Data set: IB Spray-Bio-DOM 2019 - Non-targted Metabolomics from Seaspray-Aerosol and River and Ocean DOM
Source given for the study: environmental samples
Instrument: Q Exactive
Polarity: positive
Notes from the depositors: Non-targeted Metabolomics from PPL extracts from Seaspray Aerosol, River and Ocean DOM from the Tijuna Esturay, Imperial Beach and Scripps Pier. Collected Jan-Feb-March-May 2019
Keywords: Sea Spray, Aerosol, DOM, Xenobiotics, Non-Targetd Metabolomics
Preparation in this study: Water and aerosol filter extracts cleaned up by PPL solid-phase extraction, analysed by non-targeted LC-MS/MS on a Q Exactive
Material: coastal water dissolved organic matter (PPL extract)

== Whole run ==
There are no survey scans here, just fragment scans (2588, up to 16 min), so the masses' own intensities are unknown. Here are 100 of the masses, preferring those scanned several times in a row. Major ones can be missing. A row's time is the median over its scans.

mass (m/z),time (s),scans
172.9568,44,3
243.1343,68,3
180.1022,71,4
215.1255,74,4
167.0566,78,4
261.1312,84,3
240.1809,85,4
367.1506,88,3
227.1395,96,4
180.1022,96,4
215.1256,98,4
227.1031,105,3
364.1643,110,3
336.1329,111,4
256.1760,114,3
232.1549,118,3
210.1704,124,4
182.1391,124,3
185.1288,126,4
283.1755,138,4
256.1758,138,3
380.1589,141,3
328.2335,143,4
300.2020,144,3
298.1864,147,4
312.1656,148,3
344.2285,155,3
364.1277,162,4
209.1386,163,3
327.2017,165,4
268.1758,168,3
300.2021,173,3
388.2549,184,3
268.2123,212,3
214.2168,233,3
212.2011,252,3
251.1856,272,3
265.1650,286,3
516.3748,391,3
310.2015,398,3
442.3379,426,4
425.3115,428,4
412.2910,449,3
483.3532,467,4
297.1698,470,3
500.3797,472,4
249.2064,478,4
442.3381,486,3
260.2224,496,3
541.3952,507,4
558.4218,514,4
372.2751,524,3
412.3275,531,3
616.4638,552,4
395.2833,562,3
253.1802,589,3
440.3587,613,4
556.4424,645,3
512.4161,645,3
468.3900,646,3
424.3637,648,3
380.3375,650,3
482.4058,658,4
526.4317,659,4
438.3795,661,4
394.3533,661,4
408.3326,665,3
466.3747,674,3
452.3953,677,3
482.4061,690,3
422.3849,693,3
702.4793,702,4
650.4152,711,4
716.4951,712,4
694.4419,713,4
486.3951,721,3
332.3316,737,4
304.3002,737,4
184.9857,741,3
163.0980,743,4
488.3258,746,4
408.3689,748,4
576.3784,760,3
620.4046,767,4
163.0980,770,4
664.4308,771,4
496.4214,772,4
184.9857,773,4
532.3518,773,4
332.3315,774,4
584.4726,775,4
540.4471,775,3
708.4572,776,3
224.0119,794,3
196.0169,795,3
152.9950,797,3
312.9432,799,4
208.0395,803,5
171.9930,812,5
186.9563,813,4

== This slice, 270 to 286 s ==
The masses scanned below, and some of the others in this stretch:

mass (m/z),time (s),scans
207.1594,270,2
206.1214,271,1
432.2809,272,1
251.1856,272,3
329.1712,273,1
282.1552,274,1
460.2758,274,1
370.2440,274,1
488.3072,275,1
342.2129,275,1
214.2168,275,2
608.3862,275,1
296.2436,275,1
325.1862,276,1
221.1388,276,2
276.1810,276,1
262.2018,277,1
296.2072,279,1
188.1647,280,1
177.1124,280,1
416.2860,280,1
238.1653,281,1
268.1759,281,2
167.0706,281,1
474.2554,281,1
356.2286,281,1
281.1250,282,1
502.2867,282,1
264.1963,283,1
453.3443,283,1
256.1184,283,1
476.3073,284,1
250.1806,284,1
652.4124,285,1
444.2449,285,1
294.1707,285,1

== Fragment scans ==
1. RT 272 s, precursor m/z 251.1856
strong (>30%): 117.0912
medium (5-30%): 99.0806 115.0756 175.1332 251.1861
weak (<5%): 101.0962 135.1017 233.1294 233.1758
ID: Ion formula C12H27O5+; adduct and structure open. Class: Organooxygen compounds.
Peak formulas, by exact mass: 251.1861 C12H27O5+ (precursor) | 175.1332 C9H19O3+ (loss of C3H8O2) | 117.0912 C6H13O2+ | 115.0756 C6H11O2+ | 99.0806 C6H11O+

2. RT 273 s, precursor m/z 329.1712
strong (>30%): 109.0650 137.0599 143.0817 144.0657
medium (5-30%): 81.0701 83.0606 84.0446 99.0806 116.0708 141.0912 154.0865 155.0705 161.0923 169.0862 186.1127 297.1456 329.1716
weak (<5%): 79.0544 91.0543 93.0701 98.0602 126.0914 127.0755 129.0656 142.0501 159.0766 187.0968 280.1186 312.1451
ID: C15H25N2O6+; most likely C15H24N2O6 as [M+H]+. No structure assigned. Class: Carboxylic acids and derivatives.
Chance of each structure for C15H24N2O6 [M+H]+: COC(=O)CCCCC=CC(=O)NC(CCC(N)=O)C(=O)OC (in silico) (13%) | something else (87%)
Peak formulas, by exact mass: 329.1716 C15H25N2O6+ (precursor) | 297.1456 C14H21N2O5+ (loss of CH4O) | 186.1127 C9H16NO3+ | 169.0862 C9H13O3+ | 161.0923 C6H13N2O3+ | 155.0705 C8H11O3+ | 154.0865 C8H12NO2+ | 144.0657 C6H10NO3+ | 143.0817 C6H11N2O2+ | 142.0501 C6H8NO3+ | 141.0912 C8H13O2+ | 137.0599 C8H9O2+ | 116.0708 C5H10NO2+ | 109.0650 C7H9O+ | 99.0806 C6H11O+ | 84.0446 C4H6NO+ | 83.0606 C4H7N2+ | 81.0701 C6H9+

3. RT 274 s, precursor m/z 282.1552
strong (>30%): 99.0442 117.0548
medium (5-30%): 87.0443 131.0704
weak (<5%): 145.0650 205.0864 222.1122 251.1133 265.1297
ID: C11H24NO7+; most likely C11H20O7 as [M+NH4]+. No structure assigned.
Peak formulas, by exact mass: 131.0704 C6H11O3+ | 117.0548 C5H9O3+ | 99.0442 C5H7O2+ | 87.0443 C4H7O2+

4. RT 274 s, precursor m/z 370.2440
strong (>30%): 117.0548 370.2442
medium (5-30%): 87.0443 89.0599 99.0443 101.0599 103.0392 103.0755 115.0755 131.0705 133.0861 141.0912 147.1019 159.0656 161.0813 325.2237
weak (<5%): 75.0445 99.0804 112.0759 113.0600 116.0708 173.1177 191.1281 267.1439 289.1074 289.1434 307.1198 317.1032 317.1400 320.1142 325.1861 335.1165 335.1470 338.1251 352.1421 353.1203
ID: C16H36NO8+; most likely C16H32O8 as [M+NH4]+. No structure assigned.
Chance of each structure for C16H32O8 [M+NH4]+: CCOC(=O)CCOCCOCCOCCOCCOCCOC (32%) | COC(=O)COCCOCCOCCOCCOCCOC(C)C (22%) | something else (46%)
Peak formulas, by exact mass: 370.2442 C16H36NO8+ (precursor) | 161.0813 C7H13O4+ | 159.0656 C7H11O4+ | 147.1019 C7H15O3+ | 141.0912 C8H13O2+ | 133.0861 C6H13O3+ | 131.0705 C6H11O3+ | 117.0548 C5H9O3+ | 115.0755 C6H11O2+ | 103.0755 C5H11O2+ | 103.0392 C4H7O3+ | 101.0599 C5H9O2+ | 99.0443 C5H7O2+ | 89.0599 C4H9O2+ | 87.0443 C4H7O2+

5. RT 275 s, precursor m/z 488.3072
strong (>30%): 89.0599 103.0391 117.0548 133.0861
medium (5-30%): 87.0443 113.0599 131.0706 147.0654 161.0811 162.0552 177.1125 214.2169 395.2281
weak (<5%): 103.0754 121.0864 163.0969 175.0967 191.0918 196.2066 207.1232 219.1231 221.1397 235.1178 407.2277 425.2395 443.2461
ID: C21H46NO11+; most likely C21H42O11 as [M+NH4]+. No structure assigned. Class: Carboxylic acids and derivatives.
Chance of each structure for C21H42O11 [M+NH4]+: CCOC(=O)COCCOCCOCCOCCOCCOCCOCCOCCOC (10%) | CCOCCOCCOCCOCCOCCOCCOCCOCCOCC(=O)OC (5%) | CC(C)(C)OC(=O)COCCOCCOCCOCCOCCOCCOCCOCO (in silico) (4%) | something else (81%)
Peak formulas, by exact mass: 395.2281 C18H35O9+ | 235.1178 C10H19O6+ | 214.2169 C13H28NO+ | 207.1232 C9H19O5+ | 177.1125 C8H17O4+ | 162.0552 C9H8NO2+ | 161.0811 C7H13O4+ | 147.0654 C6H11O4+ | 133.0861 C6H13O3+ | 131.0706 C6H11O3+ | 117.0548 C5H9O3+ | 113.0599 C6H9O2+ | 103.0754 C5H11O2+ | 103.0391 C4H7O3+ | 89.0599 C4H9O2+ | 87.0443 C4H7O2+

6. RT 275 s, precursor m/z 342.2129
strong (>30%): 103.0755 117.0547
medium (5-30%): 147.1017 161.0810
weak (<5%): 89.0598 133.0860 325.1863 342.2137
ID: Tentatively COCCOCCOCCOCCOCCOCC(=O)OC (C14H28O8, [M+NH4]+). Class: Carboxylic acids and derivatives.
Chance of each structure for C14H28O8 [M+NH4]+: COCCOCCOCCOCCOCCOCC(=O)OC (62%) | something else (38%)
Peak formulas, by exact mass: 342.2137 C14H32NO8+ (precursor) | 325.1863 C14H29O8+ (loss of NH3) | 161.0810 C7H13O4+ | 147.1017 C7H15O3+ | 117.0547 C5H9O3+ | 103.0755 C5H11O2+

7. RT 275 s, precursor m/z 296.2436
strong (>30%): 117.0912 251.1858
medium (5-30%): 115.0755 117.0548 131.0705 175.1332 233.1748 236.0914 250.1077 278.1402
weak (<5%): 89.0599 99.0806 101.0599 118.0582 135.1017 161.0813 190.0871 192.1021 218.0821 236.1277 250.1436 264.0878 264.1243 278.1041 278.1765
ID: Tentatively CCOCC(C)OCC(C)OCC(C)OCC(C)O (C14H30O5, [M+NH4]+).
Chance of each structure for C14H30O5 [M+NH4]+: CCOCC(C)OCC(C)OCC(C)OCC(C)O (59%) | 2-[2-[2-(2-ethoxypropoxy)propoxy]propoxy]propan-1-ol, CCOC(C)COC(C)COC(C)COC(C)CO (6%) | something else (35%)
Peak formulas, by exact mass: 251.1858 C12H27O5+ (loss of C2H7N) | 233.1748 C12H25O4+ | 131.0705 C6H11O3+ | 117.0912 C6H13O2+ | 117.0548 C5H9O3+ | 115.0755 C6H11O2+ | 99.0806 C6H11O+

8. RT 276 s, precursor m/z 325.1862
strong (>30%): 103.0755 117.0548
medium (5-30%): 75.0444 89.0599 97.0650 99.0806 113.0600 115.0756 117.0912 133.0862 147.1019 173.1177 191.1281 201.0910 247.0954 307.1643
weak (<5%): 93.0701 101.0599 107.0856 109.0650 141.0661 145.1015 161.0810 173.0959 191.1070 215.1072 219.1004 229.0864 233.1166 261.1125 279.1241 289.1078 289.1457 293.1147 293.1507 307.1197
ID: Appears at about the same time as scan 6, and together they fit one molecule, C14H28O8, as [M+NH4]+ there and [M+H]+ here. That would make the ion C14H29O8+.
Chance of each structure for C14H28O8 [M+H]+: COCCOCCOCCOCCOCCOCC(=O)OC (16%) | something else (84%)
Peak formulas, by exact mass: 191.1281 C9H19O4+ | 173.1177 C9H17O3+ | 173.0959 C12H13O+ | 161.0810 C7H13O4+ | 147.1019 C7H15O3+ | 133.0862 C6H13O3+ | 117.0912 C6H13O2+ | 117.0548 C5H9O3+ | 115.0756 C6H11O2+ | 113.0600 C6H9O2+ | 103.0755 C5H11O2+ | 99.0806 C6H11O+ | 97.0650 C6H9O+ | 89.0599 C4H9O2+ | 75.0444 C3H7O2+

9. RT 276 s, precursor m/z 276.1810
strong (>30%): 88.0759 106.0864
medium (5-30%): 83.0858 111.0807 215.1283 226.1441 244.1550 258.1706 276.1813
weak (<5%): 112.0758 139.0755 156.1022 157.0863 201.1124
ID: C13H26NO5+; most likely C13H25NO5 as [M+H]+. No structure assigned.
Chance of each structure for C13H25NO5 [M+H]+: O=C(O)CCCCCCCC(=O)OCCNCCO (in silico) (19%) | O=C(O)CCCCCCCC(=O)N(CCO)CCO (in silico) (5%) | something else (76%)
Peak formulas, by exact mass: 276.1813 C13H26NO5+ (precursor) | 258.1706 C13H24NO4+ (loss of H2O) | 244.1550 C12H22NO4+ (loss of CH4O) | 226.1441 C12H20NO3+ | 215.1283 C11H19O4+ (loss of C2H7NO) | 111.0807 C7H11O+ | 106.0864 C4H12NO2+ | 88.0759 C4H10NO+ | 83.0858 C6H11+

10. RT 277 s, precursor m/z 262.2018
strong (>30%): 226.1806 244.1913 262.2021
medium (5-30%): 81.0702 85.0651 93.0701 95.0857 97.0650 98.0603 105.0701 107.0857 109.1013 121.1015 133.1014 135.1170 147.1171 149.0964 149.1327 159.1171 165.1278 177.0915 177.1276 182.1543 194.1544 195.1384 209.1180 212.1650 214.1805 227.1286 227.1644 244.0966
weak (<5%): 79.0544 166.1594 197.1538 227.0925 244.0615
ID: Ion formula C13H28NO4+; adduct and structure open.
Peak formulas, by exact mass: 262.2021 C13H28NO4+ (precursor) | 244.1913 C13H26NO3+ (loss of H2O) | 227.1644 C13H23O3+ (loss of H2O + NH3) | 226.1806 C13H24NO2+ (loss of 2 H2O) | 214.1805 C12H24NO2+ (loss of CH4O2) | 212.1650 C12H22NO2+ | 197.1538 C12H21O2+ | 195.1384 C12H19O2+ | 194.1544 C12H20NO+ | 182.1543 C11H20NO+ | 177.1276 C12H17O+ | 166.1594 C11H20N+ | 165.1278 C11H17O+ | 159.1171 C12H15+ | 149.1327 C11H17+ | 149.0964 C10H13O+ | 147.1171 C11H15+ | 135.1170 C10H15+ | 133.1014 C10H13+ | 121.1015 C9H13+ | 109.1013 C8H13+ | 107.0857 C8H11+ | 105.0701 C8H9+ | 98.0603 C5H8NO+ | 97.0650 C6H9O+ | 95.0857 C7H11+ | 93.0701 C7H9+ | 85.0651 C5H9O+ | 81.0702 C6H9+ | 79.0544 C6H7+

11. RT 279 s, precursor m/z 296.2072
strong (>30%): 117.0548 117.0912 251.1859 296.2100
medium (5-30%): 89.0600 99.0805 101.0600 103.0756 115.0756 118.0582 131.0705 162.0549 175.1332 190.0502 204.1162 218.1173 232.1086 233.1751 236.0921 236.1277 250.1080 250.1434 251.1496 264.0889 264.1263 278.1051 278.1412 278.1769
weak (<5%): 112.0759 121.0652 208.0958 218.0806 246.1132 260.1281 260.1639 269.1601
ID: C13H30NO6+; most likely C13H26O6 as [M+NH4]+. No structure assigned.
Peak formulas, by exact mass: 296.2100 C13H30NO6+ (precursor) | 251.1859 C12H27O5+ (loss of CH3NO) | 251.1496 C11H23O6+ (loss of C2H7N) | 233.1751 C12H25O4+ (loss of CH5NO2) | 175.1332 C9H19O3+ | 131.0705 C6H11O3+ | 121.0652 C8H9O+ | 117.0912 C6H13O2+ | 117.0548 C5H9O3+ | 115.0756 C6H11O2+ | 103.0756 C5H11O2+ | 101.0600 C5H9O2+ | 99.0805 C6H11O+ | 89.0600 C4H9O2+

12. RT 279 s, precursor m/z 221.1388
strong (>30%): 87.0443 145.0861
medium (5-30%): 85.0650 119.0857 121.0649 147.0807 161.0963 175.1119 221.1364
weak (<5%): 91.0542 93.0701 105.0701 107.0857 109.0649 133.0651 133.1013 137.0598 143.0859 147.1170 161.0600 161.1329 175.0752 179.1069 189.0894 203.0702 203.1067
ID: C10H21O5+; most likely C10H20O5 as [M+H]+. No structure assigned.
Peak formulas, by exact mass: 221.1364 C10H21O5+ (precursor) | 145.0861 C7H13O3+ (loss of C3H8O2) | 121.0649 C8H9O+ | 119.0857 C9H11+ | 87.0443 C4H7O2+ | 85.0650 C5H9O+

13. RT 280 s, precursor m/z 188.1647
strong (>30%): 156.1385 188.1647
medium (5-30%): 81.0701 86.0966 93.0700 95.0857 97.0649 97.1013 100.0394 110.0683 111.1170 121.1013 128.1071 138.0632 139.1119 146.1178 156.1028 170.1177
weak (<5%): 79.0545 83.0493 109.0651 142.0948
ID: C10H22NO2+; most likely C10H21NO2 as [M+H]+. No structure assigned.
Chance of each structure for C10H21NO2 [M+H]+: methyl 9-aminononanoate, COC(=O)CCCCCCCCN (26%) | 10-amino-decanoic acid, NCCCCCCCCCC(=O)O (5%) | something else (69%)
Peak formulas, by exact mass: 188.1647 C10H22NO2+ (precursor) | 156.1385 C9H18NO+ (loss of CH4O) | 146.1178 C7H16NO2+ (loss of C3H6) | 139.1119 C9H15O+ | 128.1071 C7H14NO+ (loss of C3H8O) | 121.1013 C9H13+ | 111.1170 C8H15+ (loss of C2H7NO2) | 97.1013 C7H13+ (loss of C3H9NO2) | 97.0649 C6H9O+ | 95.0857 C7H11+ | 93.0700 C7H9+ | 86.0966 C5H12N+ | 81.0701 C6H9+ | 79.0545 C6H7+

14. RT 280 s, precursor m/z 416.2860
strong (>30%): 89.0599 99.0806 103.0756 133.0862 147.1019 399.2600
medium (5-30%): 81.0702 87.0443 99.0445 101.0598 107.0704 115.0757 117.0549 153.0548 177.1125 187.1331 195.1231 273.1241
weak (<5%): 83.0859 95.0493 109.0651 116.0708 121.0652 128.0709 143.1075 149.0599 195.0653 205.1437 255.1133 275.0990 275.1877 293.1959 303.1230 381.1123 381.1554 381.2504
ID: C18H42NO9+; most likely C18H38O9 as [M+NH4]+. No structure assigned.
Chance of each structure for C18H38O9 [M+NH4]+: COCCOCCOCCOCCOCCOCCOCCOCCOC (17%) | CC(O)COC(C)COCCOCCOCCOCCOCCOCCO (in silico) (9%) | COCCOCCOCCOCCOCCOCCCOCCOCCO (3%) | something else (71%)
Peak formulas, by exact mass: 399.2600 C18H39O9+ (loss of NH3) | 195.1231 C8H19O5+ | 187.1331 C10H19O3+ | 177.1125 C8H17O4+ | 153.0548 C8H9O3+ | 147.1019 C7H15O3+ | 133.0862 C6H13O3+ | 117.0549 C5H9O3+ | 115.0757 C6H11O2+ | 107.0704 C4H11O3+ | 103.0756 C5H11O2+ | 101.0598 C5H9O2+ | 99.0806 C6H11O+ | 99.0445 C5H7O2+ | 89.0599 C4H9O2+ | 87.0443 C4H7O2+ | 81.0702 C6H9+

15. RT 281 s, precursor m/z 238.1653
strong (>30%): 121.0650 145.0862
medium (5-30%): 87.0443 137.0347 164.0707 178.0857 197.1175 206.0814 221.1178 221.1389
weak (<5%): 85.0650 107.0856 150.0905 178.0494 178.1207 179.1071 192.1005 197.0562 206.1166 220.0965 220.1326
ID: Appears at about the same time as scan 12, and together they fit one molecule, C10H20O5, as [M+H]+ there and [M+NH4]+ here. The ion is then C10H24NO5+.
Peak formulas, by exact mass: 221.1389 C10H21O5+ (loss of NH3) | 145.0862 C7H13O3+ | 121.0650 C8H9O+ | 87.0443 C4H7O2+

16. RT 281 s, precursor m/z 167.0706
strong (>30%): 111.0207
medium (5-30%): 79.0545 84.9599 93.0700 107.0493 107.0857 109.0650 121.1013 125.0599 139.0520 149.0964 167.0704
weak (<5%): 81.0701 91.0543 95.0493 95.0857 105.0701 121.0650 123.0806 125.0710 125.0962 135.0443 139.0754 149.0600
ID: C9H11O3+; most likely C9H10O3 as [M+H]+. No structure assigned. Much of the strong signal is not assigned to this ion.

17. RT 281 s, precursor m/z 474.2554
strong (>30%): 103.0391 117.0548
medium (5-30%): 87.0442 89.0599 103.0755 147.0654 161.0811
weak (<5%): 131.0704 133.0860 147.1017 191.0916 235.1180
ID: Likely COC(=O)COCCOCCOCCOCCOCCOCCOCCOCC(=O)O (C19H36O12, [M+NH4]+). Class: Carboxylic acids and derivatives.
Chance of each structure for C19H36O12 [M+NH4]+: COC(=O)COCCOCCOCCOCCOCCOCCOCCOCC(=O)O (72%) | something else (28%)
Peak formulas, by exact mass: 161.0811 C7H13O4+ from *CCOCCOCC(=O)OC | 147.0654 C6H11O4+ | 117.0548 C5H9O3+ from *CCOCC(=O)OC | 103.0755 C5H11O2+ | 103.0391 C4H7O3+ | 89.0599 C4H9O2+ | 87.0442 C4H7O2+

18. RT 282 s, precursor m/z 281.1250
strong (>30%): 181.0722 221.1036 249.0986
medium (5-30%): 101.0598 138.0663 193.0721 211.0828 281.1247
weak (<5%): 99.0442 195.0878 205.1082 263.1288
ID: C12H17N4O4+; most likely C12H16N4O4 as [M+H]+. No structure assigned. Class: Imidazopyrimidines.
Chance of each structure for C12H16N4O4 [M+H]+: methyl 4-(3,7-dimethyl-2,6-dioxopurin-1-yl)butanoate, COC(=O)CCCn1c(=O)c2c(ncn2C)n(C)c1=O (in silico) (22%) | something else (78%)
Peak formulas, by exact mass: 281.1247 C12H17N4O4+ (precursor) | 249.0986 C11H13N4O3+ (loss of CH4O) | 221.1036 C10H13N4O2+ (loss of C2H4O2) | 211.0828 C8H11N4O3+ (loss of C4H6O) | 193.0721 C8H9N4O2+ (loss of C4H8O2) | 181.0722 C7H9N4O2+ | 138.0663 C6H8N3O+ | 101.0598 C5H9O2+

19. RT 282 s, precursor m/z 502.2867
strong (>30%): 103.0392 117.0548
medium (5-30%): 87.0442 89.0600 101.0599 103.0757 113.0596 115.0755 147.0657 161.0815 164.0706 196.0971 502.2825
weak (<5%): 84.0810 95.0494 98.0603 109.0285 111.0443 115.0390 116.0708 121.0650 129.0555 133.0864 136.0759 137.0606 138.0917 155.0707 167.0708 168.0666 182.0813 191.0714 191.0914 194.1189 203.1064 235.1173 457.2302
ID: Ion formula C21H44NO12+; adduct and structure open.
Peak formulas, by exact mass: 502.2825 C21H44NO12+ (precursor) | 235.1173 C10H19O6+ | 196.0971 C10H14NO3+ | 164.0706 C9H10NO2+ | 161.0815 C7H13O4+ | 155.0707 C8H11O3+ | 147.0657 C6H11O4+ | 133.0864 C6H13O3+ | 117.0548 C5H9O3+ | 115.0755 C6H11O2+ | 113.0596 C6H9O2+ | 103.0757 C5H11O2+ | 103.0392 C4H7O3+ | 101.0599 C5H9O2+ | 89.0600 C4H9O2+ | 87.0442 C4H7O2+

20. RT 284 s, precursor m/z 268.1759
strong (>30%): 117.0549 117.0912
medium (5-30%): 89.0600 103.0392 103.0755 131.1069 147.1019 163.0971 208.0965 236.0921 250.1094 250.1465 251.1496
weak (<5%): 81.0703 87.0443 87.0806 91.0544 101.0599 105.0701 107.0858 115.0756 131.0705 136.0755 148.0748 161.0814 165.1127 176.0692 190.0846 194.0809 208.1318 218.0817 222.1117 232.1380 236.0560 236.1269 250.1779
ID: C11H26NO6+; most likely C11H22O6 as [M+NH4]+. No structure assigned. Class: Carboxylic acids and derivatives.
Peak formulas, by exact mass: 251.1496 C11H23O6+ (loss of NH3) | 163.0971 C7H15O4+ | 147.1019 C7H15O3+ | 131.1069 C7H15O2+ | 117.0912 C6H13O2+ | 117.0549 C5H9O3+ | 103.0755 C5H11O2+ | 103.0392 C4H7O3+ | 101.0599 C5H9O2+ | 89.0600 C4H9O2+ | 87.0443 C4H7O2+

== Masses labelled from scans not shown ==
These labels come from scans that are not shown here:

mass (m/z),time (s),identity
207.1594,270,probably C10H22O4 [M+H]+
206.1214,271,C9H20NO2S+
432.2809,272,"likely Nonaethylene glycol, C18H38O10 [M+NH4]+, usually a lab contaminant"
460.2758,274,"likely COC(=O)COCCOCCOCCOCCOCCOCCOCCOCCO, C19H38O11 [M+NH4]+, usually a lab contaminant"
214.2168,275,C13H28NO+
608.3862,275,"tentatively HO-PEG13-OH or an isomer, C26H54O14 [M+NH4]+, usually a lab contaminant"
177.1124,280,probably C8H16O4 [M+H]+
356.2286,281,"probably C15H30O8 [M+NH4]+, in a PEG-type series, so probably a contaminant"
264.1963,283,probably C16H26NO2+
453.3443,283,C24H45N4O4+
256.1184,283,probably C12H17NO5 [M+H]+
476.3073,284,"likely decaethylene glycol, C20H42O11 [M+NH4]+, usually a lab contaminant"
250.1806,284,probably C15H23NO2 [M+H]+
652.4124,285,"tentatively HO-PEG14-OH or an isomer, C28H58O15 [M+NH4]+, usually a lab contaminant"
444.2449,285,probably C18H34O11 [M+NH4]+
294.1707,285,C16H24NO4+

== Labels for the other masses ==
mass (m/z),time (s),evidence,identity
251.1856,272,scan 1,C12H27O5+
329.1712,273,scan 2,probably C15H24N2O6 [M+H]+
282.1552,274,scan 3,"probably C11H20O7 [M+NH4]+, in a PEG-type series, so probably a contaminant"
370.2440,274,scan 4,probably C16H32O8 [M+NH4]+
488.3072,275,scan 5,"probably C21H42O11 [M+NH4]+, in a PEG-type series, so probably a contaminant"
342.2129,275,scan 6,"tentatively COCCOCCOCCOCCOCCOCC(=O)OC, C14H28O8 [M+NH4]+, usually a lab contaminant"
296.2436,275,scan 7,"tentatively CCOCC(C)OCC(C)OCC(C)OCC(C)O, C14H30O5 [M+NH4]+, usually a lab contaminant"
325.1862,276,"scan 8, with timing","probably [M+H]+ of the molecule that gives 342.2129 (tentatively COCCOCCOCCOCCOCCOCC(=O)OC), usually a lab contaminant"
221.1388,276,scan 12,probably C10H20O5 [M+H]+
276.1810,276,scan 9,probably C13H25NO5 [M+H]+
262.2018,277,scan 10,C13H28NO4+
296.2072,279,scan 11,probably C13H26O6 [M+NH4]+
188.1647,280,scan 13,probably C10H21NO2 [M+H]+
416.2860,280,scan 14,probably C18H38O9 [M+NH4]+
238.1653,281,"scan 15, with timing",probably [M+NH4]+ of the molecule that gives 221.1388 (C10H20O5)
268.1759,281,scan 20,"probably C11H22O6 [M+NH4]+, in a PEG-type series, so probably a contaminant"
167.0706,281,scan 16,probably C9H10O3 [M+H]+ (the spectrum may be mixed)
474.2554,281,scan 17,"likely COC(=O)COCCOCCOCCOCCOCCOCCOCCOCC(=O)O, C19H36O12 [M+NH4]+, usually a lab contaminant"
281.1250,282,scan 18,probably C12H16N4O4 [M+H]+
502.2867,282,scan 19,"C21H44NO12+, in a PEG-type series, so probably a contaminant"

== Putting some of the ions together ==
- At 275 s, 2 masses probably come from one molecule, tentatively COCCOCCOCCOCCOCCOCC(=O)OC (C14H28O8), usually a lab contaminant: 342.2129 [M+NH4]+ and 325.1862 [M+H]+.
- At 276 s, 2 masses probably come from one molecule, C10H20O5: 221.1388 [M+H]+ and 238.1653 [M+NH4]+.